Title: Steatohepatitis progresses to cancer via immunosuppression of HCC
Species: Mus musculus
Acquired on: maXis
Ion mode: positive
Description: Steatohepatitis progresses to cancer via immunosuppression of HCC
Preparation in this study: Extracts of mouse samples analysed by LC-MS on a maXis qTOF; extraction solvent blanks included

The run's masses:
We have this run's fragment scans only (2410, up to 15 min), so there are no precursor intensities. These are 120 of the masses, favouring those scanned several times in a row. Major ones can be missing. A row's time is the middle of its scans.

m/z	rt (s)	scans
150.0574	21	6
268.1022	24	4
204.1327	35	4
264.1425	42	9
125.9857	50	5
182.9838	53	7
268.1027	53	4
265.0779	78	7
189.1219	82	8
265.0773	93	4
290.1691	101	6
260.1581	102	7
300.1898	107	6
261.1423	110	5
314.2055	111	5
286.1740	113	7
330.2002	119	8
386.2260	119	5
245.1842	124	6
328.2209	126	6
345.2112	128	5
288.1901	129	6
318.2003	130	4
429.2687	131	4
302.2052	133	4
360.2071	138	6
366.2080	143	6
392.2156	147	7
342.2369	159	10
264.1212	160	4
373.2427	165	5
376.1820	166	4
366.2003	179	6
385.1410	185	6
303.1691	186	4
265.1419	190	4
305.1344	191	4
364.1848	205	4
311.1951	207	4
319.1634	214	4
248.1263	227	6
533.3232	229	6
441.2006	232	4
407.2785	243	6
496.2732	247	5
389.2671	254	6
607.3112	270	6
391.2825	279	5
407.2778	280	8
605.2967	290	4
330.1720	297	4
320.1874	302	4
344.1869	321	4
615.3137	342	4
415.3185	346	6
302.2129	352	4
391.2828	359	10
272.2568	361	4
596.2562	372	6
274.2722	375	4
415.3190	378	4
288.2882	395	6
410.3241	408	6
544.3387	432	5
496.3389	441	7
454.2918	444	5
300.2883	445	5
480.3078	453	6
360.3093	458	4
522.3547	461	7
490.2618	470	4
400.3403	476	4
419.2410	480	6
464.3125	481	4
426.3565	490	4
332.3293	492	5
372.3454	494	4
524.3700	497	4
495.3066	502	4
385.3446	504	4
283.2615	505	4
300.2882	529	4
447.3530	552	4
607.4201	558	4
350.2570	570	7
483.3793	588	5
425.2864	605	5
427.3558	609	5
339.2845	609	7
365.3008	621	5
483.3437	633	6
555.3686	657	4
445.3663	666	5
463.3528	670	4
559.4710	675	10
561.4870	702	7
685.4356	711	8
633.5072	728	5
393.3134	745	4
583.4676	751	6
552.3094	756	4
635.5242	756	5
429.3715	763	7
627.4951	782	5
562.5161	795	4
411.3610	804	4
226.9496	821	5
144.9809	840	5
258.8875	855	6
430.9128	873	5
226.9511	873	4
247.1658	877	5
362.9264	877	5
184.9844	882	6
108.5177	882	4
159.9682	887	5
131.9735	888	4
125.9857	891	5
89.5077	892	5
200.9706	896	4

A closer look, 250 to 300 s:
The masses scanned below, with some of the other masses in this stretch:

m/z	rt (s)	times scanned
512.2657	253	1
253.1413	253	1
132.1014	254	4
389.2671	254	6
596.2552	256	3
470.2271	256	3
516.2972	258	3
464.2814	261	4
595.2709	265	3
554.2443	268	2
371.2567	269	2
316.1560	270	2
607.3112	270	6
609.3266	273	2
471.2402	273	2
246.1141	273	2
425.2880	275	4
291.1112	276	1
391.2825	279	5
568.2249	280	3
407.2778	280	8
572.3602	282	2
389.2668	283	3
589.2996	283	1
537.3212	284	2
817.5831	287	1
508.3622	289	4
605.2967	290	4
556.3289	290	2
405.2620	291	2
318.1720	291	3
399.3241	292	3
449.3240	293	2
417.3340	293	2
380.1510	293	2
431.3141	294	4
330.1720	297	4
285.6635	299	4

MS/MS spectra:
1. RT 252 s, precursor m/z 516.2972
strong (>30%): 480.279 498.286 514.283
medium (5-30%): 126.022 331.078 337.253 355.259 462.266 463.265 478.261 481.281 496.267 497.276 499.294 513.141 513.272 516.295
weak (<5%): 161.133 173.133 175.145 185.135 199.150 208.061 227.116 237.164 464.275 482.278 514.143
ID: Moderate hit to taurohyocholic acid, CC(CCC(=O)NCCS(=O)(=O)O)C1CCC2C3C(O)C(O)C4CC(O)CCC4(C)C3CCC12C; C26H45NO7S as [M+H]+. The formula is firmer than the structure.
Assigned peaks:
- 126.022: C2H8NO3S+
- 355.259: C24H35O2+
- 462.266: C26H40NO4S+ (loss of 3 H2O)
- 463.265: C23H43O7S+ (loss of C3H3N)
- 480.279: C26H42NO5S+ (loss of 2 H2O)
- 498.286: C26H44NO6S+ (loss of H2O)
- 516.295: precursor

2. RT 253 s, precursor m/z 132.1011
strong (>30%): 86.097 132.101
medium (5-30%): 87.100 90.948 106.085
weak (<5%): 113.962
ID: C6H14NO2+; most likely C6H13NO2 as [M+H]+. No structure assigned. Confidence 0.96.
Structure candidates for C6H13NO2 [M+H]+, most likely first:
- Leucine, CC(C)CC(N)C(=O)O: 0.30
- none of these: 0.70
Assigned peaks:
- 86.097: C5H12N+ (loss of CH2O2)
- 106.085: C4H12NO2+ (loss of C2H2)
- 132.101: precursor

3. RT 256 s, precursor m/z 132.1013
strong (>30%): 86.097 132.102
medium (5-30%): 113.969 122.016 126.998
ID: C6H14NO2+; most likely C6H13NO2 as [M+H]+. No structure assigned. Confidence 0.93.
Assigned peaks:
- 86.097: C5H12N+ (loss of CH2O2)
- 132.102: precursor

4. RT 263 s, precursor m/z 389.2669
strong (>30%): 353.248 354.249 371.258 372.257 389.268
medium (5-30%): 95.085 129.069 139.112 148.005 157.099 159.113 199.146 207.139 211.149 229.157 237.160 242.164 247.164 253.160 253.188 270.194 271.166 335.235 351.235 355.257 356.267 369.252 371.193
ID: The ion is C24H37O4+. Confidence 0.97.
Structure candidates for C24H36O4 [M+H]+, most likely first:
- 3,12-Diketocholanic acid, CC(CCC(=O)O)C1CCC2C3CCC4CC(=O)CCC4(C)C3CC(=O)C12C: 0.16
- 3beta-Hydroxy-11-oxo-5beta-chol-8-en-24-oic Acid, CC(CCC(=O)O)C1CCC2C3=C(C(=O)CC21C)C1(C)CCC(O)CC1CC3: 0.05
- 3,11-Dioxo-5beta-cholan-24-oic Acid, CC(CCC(=O)O)C1CCC2C3CCC4CC(=O)CCC4(C)C3C(=O)CC12C: 0.04
- none of these: 0.75
Assigned peaks:
- 95.085: C7H11+
- 129.069: C10H9+
- 139.112: C9H15O+
- 157.099: C12H13+
- 199.146: C15H19+ (loss of C9H18O4)
- 211.149: C16H19+ (loss of C8H18O4)
- 229.157: C16H21O+ (loss of C8H16O3)
- 271.166: C18H23O2+ (loss of C6H14O2)
- 335.235: C24H31O+ (loss of 3 H2O)
- 353.248: C24H33O2+ (loss of 2 H2O)
- 371.258: C24H35O3+ (loss of H2O)
- 389.268: precursor

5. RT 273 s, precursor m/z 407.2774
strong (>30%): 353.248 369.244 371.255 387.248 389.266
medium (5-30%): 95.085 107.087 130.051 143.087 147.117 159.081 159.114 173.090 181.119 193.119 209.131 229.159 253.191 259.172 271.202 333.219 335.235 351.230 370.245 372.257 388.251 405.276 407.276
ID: The ion is C24H39O5+. Confidence 0.98.
Assigned peaks:
- 95.085: C7H11+
- 107.087: C8H11+
- 147.117: C11H15+
- 159.114: C12H15+
- 209.131: C16H17+
- 229.159: C16H21O+ (loss of C8H18O4)
- 271.202: C19H27O+ (loss of C5H12O4)
- 335.235: C24H31O+
- 353.248: C24H33O2+ (loss of 3 H2O)
- 371.255: C24H35O3+ (loss of 2 H2O)
- 389.266: C24H37O4+ (loss of H2O)
- 407.276: precursor

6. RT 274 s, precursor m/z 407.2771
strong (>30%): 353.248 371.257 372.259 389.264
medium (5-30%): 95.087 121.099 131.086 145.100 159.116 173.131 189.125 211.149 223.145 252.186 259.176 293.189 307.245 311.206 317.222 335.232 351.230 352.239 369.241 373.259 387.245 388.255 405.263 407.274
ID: The ion is C24H39O5+. Confidence 1.00.
Assigned peaks:
- 121.099: C9H13+
- 131.086: C10H11+
- 145.100: C11H13+
- 159.116: C12H15+
- 173.131: C13H17+
- 189.125: C13H17O+
- 211.149: C16H19+
- 223.145: C17H19+
- 293.189: C21H25O+
- 307.245: C16H35O5+ (loss of C8H4)
- 317.222: C24H29+
- 335.232: C24H31O+
- 353.248: C24H33O2+ (loss of 3 H2O)
- 371.257: C24H35O3+ (loss of 2 H2O)
- 389.264: C24H37O4+ (loss of H2O)
- 407.274: precursor

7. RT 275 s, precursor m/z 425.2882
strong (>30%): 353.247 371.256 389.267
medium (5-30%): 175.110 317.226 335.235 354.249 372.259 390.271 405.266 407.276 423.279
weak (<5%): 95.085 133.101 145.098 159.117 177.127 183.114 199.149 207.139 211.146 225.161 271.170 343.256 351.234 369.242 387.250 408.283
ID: C24H41O6+; most likely C24H40O6 as [M+H]+. No structure assigned. Confidence 0.97.
Assigned peaks:
- 159.117: C12H15+
- 175.110: C12H15O+
- 211.146: C16H19+
- 225.161: C17H21+
- 335.235: C24H31O+
- 353.247: C24H33O2+
- 371.256: C24H35O3+ (loss of 3 H2O)
- 389.267: C24H37O4+ (loss of 2 H2O)
- 407.276: C24H39O5+ (loss of H2O)

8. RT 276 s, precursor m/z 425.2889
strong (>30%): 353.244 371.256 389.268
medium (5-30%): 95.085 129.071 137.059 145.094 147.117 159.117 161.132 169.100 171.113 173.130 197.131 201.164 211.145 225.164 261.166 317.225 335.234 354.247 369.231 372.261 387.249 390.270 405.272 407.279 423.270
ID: C24H41O6+; most likely C24H40O6 as [M+H]+. No structure assigned. Confidence 0.94.
Assigned peaks:
- 95.085: C7H11+
- 129.071: C10H9+
- 137.059: C8H9O2+
- 147.117: C11H15+
- 159.117: C12H15+
- 161.132: C12H17+
- 169.100: C13H13+
- 173.130: C13H17+
- 197.131: C15H17+
- 201.164: C15H21+
- 211.145: C16H19+
- 225.164: C17H21+
- 261.166: C13H25O5+ (loss of C11H16O)
- 335.234: C24H31O+
- 353.244: C24H33O2+
- 371.256: C24H35O3+ (loss of 3 H2O)
- 389.268: C24H37O4+ (loss of 2 H2O)
- 407.279: C24H39O5+ (loss of H2O)

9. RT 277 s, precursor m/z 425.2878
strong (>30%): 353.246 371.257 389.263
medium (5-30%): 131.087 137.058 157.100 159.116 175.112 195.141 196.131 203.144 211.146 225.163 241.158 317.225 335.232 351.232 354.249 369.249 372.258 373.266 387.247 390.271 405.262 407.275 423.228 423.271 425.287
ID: C24H41O6+; most likely C24H40O6 as [M+H]+. No structure assigned. Confidence 0.96. Likely class: Steroids and steroid derivatives.
Assigned peaks:
- 137.058: C8H9O2+
- 157.100: C12H13+
- 159.116: C12H15+
- 175.112: C12H15O+
- 203.144: C14H19O+
- 211.146: C16H19+
- 225.163: C17H21+
- 335.232: C24H31O+
- 353.246: C24H33O2+
- 371.257: C24H35O3+ (loss of 3 H2O)
- 389.263: C24H37O4+ (loss of 2 H2O)
- 407.275: C24H39O5+ (loss of H2O)
- 425.287: precursor

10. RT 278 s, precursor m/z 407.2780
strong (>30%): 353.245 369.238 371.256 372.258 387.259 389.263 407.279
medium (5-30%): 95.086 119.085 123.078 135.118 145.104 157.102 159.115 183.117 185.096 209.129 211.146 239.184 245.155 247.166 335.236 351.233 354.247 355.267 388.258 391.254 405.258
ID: Comes out with scan 7, and the two masses fit one molecule, C24H40O6, as [M+H]+ there and [M+H-H2O]+ here. The ion is then C24H39O5+.
Assigned peaks:
- 95.086: C7H11+
- 119.085: C9H11+
- 123.078: C8H11O+
- 157.102: C12H13+
- 159.115: C12H15+
- 183.117: C14H15+
- 185.096: C13H13O+
- 211.146: C16H19+
- 247.166: C16H23O2+ (loss of C8H16O3)
- 335.236: C24H31O+
- 353.245: C24H33O2+ (loss of 3 H2O)
- 371.256: C24H35O3+ (loss of 2 H2O)
- 389.263: C24H37O4+ (loss of H2O)
- 407.279: precursor

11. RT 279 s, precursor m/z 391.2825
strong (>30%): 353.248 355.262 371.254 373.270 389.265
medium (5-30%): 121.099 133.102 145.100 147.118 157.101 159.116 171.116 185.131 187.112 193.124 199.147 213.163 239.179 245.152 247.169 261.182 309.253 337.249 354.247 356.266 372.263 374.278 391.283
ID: The ion is C24H39O4+. Confidence 1.00.
Assigned peaks:
- 121.099: C9H13+
- 133.102: C10H13+
- 145.100: C11H13+
- 147.118: C11H15+
- 157.101: C12H13+
- 159.116: C12H15+
- 171.116: C13H15+
- 185.131: C14H17+
- 187.112: C13H15O+
- 199.147: C15H19+ (loss of C9H20O4)
- 213.163: C16H21+ (loss of C8H18O4)
- 245.152: C16H21O2+ (loss of C8H18O2)
- 247.169: C16H23O2+ (loss of C8H16O2)
- 261.182: C17H25O2+ (loss of C7H14O2)
- 309.253: C23H33+
- 337.249: C24H33O+ (loss of 3 H2O)
- 355.262: C24H35O2+ (loss of 2 H2O)
- 373.270: C24H37O3+ (loss of H2O)
- 391.283: precursor

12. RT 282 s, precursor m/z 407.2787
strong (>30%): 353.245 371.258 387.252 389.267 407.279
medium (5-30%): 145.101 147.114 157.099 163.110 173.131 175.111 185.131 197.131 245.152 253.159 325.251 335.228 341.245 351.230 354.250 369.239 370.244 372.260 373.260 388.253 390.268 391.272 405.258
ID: Appears at about the same time as scan 7, and together they fit one molecule, C24H40O6, as [M+H]+ there and [M+H-H2O]+ here. That would make the ion C24H39O5+.
Assigned peaks:
- 145.101: C11H13+
- 157.099: C12H13+
- 163.110: C11H15O+
- 173.131: C13H17+
- 175.111: C12H15O+
- 185.131: C14H17+
- 197.131: C15H17+
- 245.152: C16H21O2+ (loss of C8H18O3)
- 325.251: C23H33O+
- 341.245: C23H33O2+
- 353.245: C24H33O2+ (loss of 3 H2O)
- 371.258: C24H35O3+ (loss of 2 H2O)
- 389.267: C24H37O4+ (loss of H2O)
- 407.279: precursor

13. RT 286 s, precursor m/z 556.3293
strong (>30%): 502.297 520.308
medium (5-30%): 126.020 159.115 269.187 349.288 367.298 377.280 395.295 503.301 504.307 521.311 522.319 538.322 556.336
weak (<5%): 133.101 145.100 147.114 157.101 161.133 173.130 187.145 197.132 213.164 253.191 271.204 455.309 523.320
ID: The ion is C29H50NO7S+. Confidence 0.99. Likely class: Steroids and steroid derivatives.
Assigned peaks:
- 126.020: C2H8NO3S+
- 159.115: C12H15+
- 173.130: C13H17+
- 253.191: C19H25+
- 269.187: C19H25O+
- 271.204: C19H27O+
- 377.280: C27H37O+
- 502.297: C29H44NO4S+ (loss of 3 H2O)
- 520.308: C29H46NO5S+ (loss of 2 H2O)
- 538.322: C29H48NO6S+ (loss of H2O)

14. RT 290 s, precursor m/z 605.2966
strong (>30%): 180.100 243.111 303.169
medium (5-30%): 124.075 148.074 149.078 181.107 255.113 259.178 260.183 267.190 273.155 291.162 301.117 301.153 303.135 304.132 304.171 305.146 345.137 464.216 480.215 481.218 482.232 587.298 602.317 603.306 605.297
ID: Tentative composition C33H41N4O7+. Confidence 0.57.
Assigned peaks:
- 124.075: C7H10NO+
- 148.074: C9H10NO+
- 180.100: C10H14NO2+
- 243.111: C14H15N2O2+
- 259.178: C16H23N2O+
- 260.183: C13H26NO4+
- 267.190: C11H27N2O5+
- 291.162: C11H23N4O5+
- 301.153: C17H21N2O3+
- 303.169: C17H23N2O3+
- 304.132: C20H18NO2+
- 345.137: C13H21N4O7+
- 480.215: C31H30NO4+
- 482.232: C31H32NO4+ (loss of C2H9N3O3)
- 605.297: precursor

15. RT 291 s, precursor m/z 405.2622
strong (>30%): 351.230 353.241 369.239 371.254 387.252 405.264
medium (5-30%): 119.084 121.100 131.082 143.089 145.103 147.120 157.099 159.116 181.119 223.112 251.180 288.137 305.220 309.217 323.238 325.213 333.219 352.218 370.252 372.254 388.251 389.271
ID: C24H37O5+; most likely C24H36O5 as [M+H]+. No structure assigned. Confidence 0.72. Likely class: Steroids and steroid derivatives.
Structure candidates for C24H36O5 [M+H]+, most likely first:
- 3alpha-Hydroxy-1,7-dioxo-5beta-cholan-24-oic Acid, CC(CCC(=O)O)C1CCC2C3C(=O)CC4CC(O)CC(=O)C4(C)C3CCC12C: 0.05
- CC(CCC(=O)O)C1CCC2C3C(=O)C(O)C4CC(=O)CCC4(C)C3CCC12C: 0.05
- none of these: 0.90
Assigned peaks:
- 119.084: C9H11+
- 121.100: C9H13+
- 157.099: C12H13+
- 159.116: C12H15+
- 309.217: C22H29O+
- 323.238: C23H31O+
- 325.213: C22H29O2+
- 333.219: C24H29O+
- 351.230: C24H31O2+ (loss of 3 H2O)
- 369.239: C24H33O3+ (loss of 2 H2O)
- 387.252: C24H35O4+ (loss of H2O)
- 405.264: precursor

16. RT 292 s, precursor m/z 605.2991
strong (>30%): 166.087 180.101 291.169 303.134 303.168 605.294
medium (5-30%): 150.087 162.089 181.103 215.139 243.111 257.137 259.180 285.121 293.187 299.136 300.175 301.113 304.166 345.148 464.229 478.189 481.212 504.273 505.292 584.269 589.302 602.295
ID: C33H41N4O7+; most likely C33H40N4O7 as [M+H]+. No structure assigned. A better scan would help confirm this. Confidence 0.84.
Assigned peaks:
- 150.087: C4H12N3O3+
- 162.089: C10H12NO+
- 180.101: C10H14NO2+
- 215.139: C10H19N2O3+
- 243.111: C14H15N2O2+
- 259.180: C16H23N2O+
- 285.121: C16H17N2O3+
- 291.169: C16H23N2O3+
- 303.168: C17H23N2O3+
- 345.148: C23H21O3+
- 464.229: C30H30N3O2+
- 478.189: C26H28N3O6+ (loss of C7H13NO)
- 481.212: C30H29N2O4+
- 504.273: C31H38NO5+ (loss of C2H3N3O2)
- 605.294: precursor

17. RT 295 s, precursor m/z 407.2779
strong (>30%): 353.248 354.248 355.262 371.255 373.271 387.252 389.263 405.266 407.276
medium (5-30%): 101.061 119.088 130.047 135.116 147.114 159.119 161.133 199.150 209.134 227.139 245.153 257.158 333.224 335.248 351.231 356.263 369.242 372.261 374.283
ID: This mass peaks at the same time as that of scan 7, and together they fit one molecule, C24H40O6, as [M+H]+ there and [M+H-H2O]+ here. That would make the ion C24H39O5+.

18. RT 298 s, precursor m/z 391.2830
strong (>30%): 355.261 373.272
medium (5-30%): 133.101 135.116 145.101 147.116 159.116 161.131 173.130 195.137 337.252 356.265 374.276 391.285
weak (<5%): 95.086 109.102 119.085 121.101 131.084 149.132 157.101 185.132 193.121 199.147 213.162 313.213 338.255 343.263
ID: The ion is C24H39O4+. Confidence 1.00.
Structure candidates, most likely first:
- 3beta-Hydroxy-11-oxo-5beta-cholan-24-oic Acid, CC(CCC(=O)O)C1CCC2C3CCC4CC(O)CCC4(C)C3C(=O)CC12C as [M+H]+: 0.06
- cholic acid, CC(CCC(=O)O)C1CCC2C3C(O)CC4CC(O)CCC4(C)C3CC(O)C12C as [M+H-H2O]+: 0.04
- 3a,7k-chenodeoxy-cholic-acid, CC(CCC(=O)O)C1CCC2C3C(=O)CC4CC(O)CCC4(C)C3CCC12C as [M+H]+: 0.04
- none of these: 0.86
Assigned peaks:
- 119.085: C9H11+
- 133.101: C10H13+
- 135.116: C10H15+
- 145.101: C11H13+
- 147.116: C11H15+
- 159.116: C12H15+
- 161.131: C12H17+
- 173.130: C13H17+
- 195.137: C12H19O2+ (loss of C12H20O2)
- 199.147: C15H19+ (loss of C9H20O4)
- 213.162: C16H21+ (loss of C8H18O4)
- 337.252: C24H33O+ (loss of 3 H2O)
- 355.261: C24H35O2+ (loss of 2 H2O)
- 373.272: C24H37O3+ (loss of H2O)
- 391.285: precursor

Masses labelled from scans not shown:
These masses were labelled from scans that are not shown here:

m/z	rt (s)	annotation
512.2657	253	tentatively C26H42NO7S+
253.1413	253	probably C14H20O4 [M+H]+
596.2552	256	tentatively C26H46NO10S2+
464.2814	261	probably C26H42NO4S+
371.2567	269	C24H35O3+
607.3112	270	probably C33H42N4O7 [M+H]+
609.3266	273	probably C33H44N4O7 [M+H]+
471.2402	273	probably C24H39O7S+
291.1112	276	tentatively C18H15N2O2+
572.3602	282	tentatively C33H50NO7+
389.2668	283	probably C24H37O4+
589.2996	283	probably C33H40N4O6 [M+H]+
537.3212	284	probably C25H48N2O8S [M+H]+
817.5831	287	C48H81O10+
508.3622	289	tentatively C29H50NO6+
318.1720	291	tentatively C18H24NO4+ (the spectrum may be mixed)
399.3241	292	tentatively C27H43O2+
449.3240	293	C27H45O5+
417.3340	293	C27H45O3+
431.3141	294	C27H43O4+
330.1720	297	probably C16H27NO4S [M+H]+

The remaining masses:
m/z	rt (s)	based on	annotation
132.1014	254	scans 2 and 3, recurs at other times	probably C6H13NO2 [M+H]+ (perhaps background, or a peak's tail)
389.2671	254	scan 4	C24H37O4+
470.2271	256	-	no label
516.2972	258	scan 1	tentatively taurohyocholic acid or an isomer, C26H45NO7S [M+H]+
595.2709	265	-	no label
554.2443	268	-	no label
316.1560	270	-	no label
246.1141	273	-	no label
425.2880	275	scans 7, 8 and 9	probably C24H40O6 [M+H]+
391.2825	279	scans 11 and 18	C24H39O4+
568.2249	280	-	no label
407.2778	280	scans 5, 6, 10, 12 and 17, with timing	probably [M+H-H2O]+ of the molecule that gives 425.2880 (C24H40O6)
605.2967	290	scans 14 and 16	probably C33H40N4O7 [M+H]+
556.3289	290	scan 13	C29H50NO7S+
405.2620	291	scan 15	probably C24H36O5 [M+H]+
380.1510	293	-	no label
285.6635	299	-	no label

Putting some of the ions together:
- At 275 s, 2 masses probably come from one molecule, C24H40O6: 425.2880 [M+H]+ and 407.2778 [M+H-H2O]+.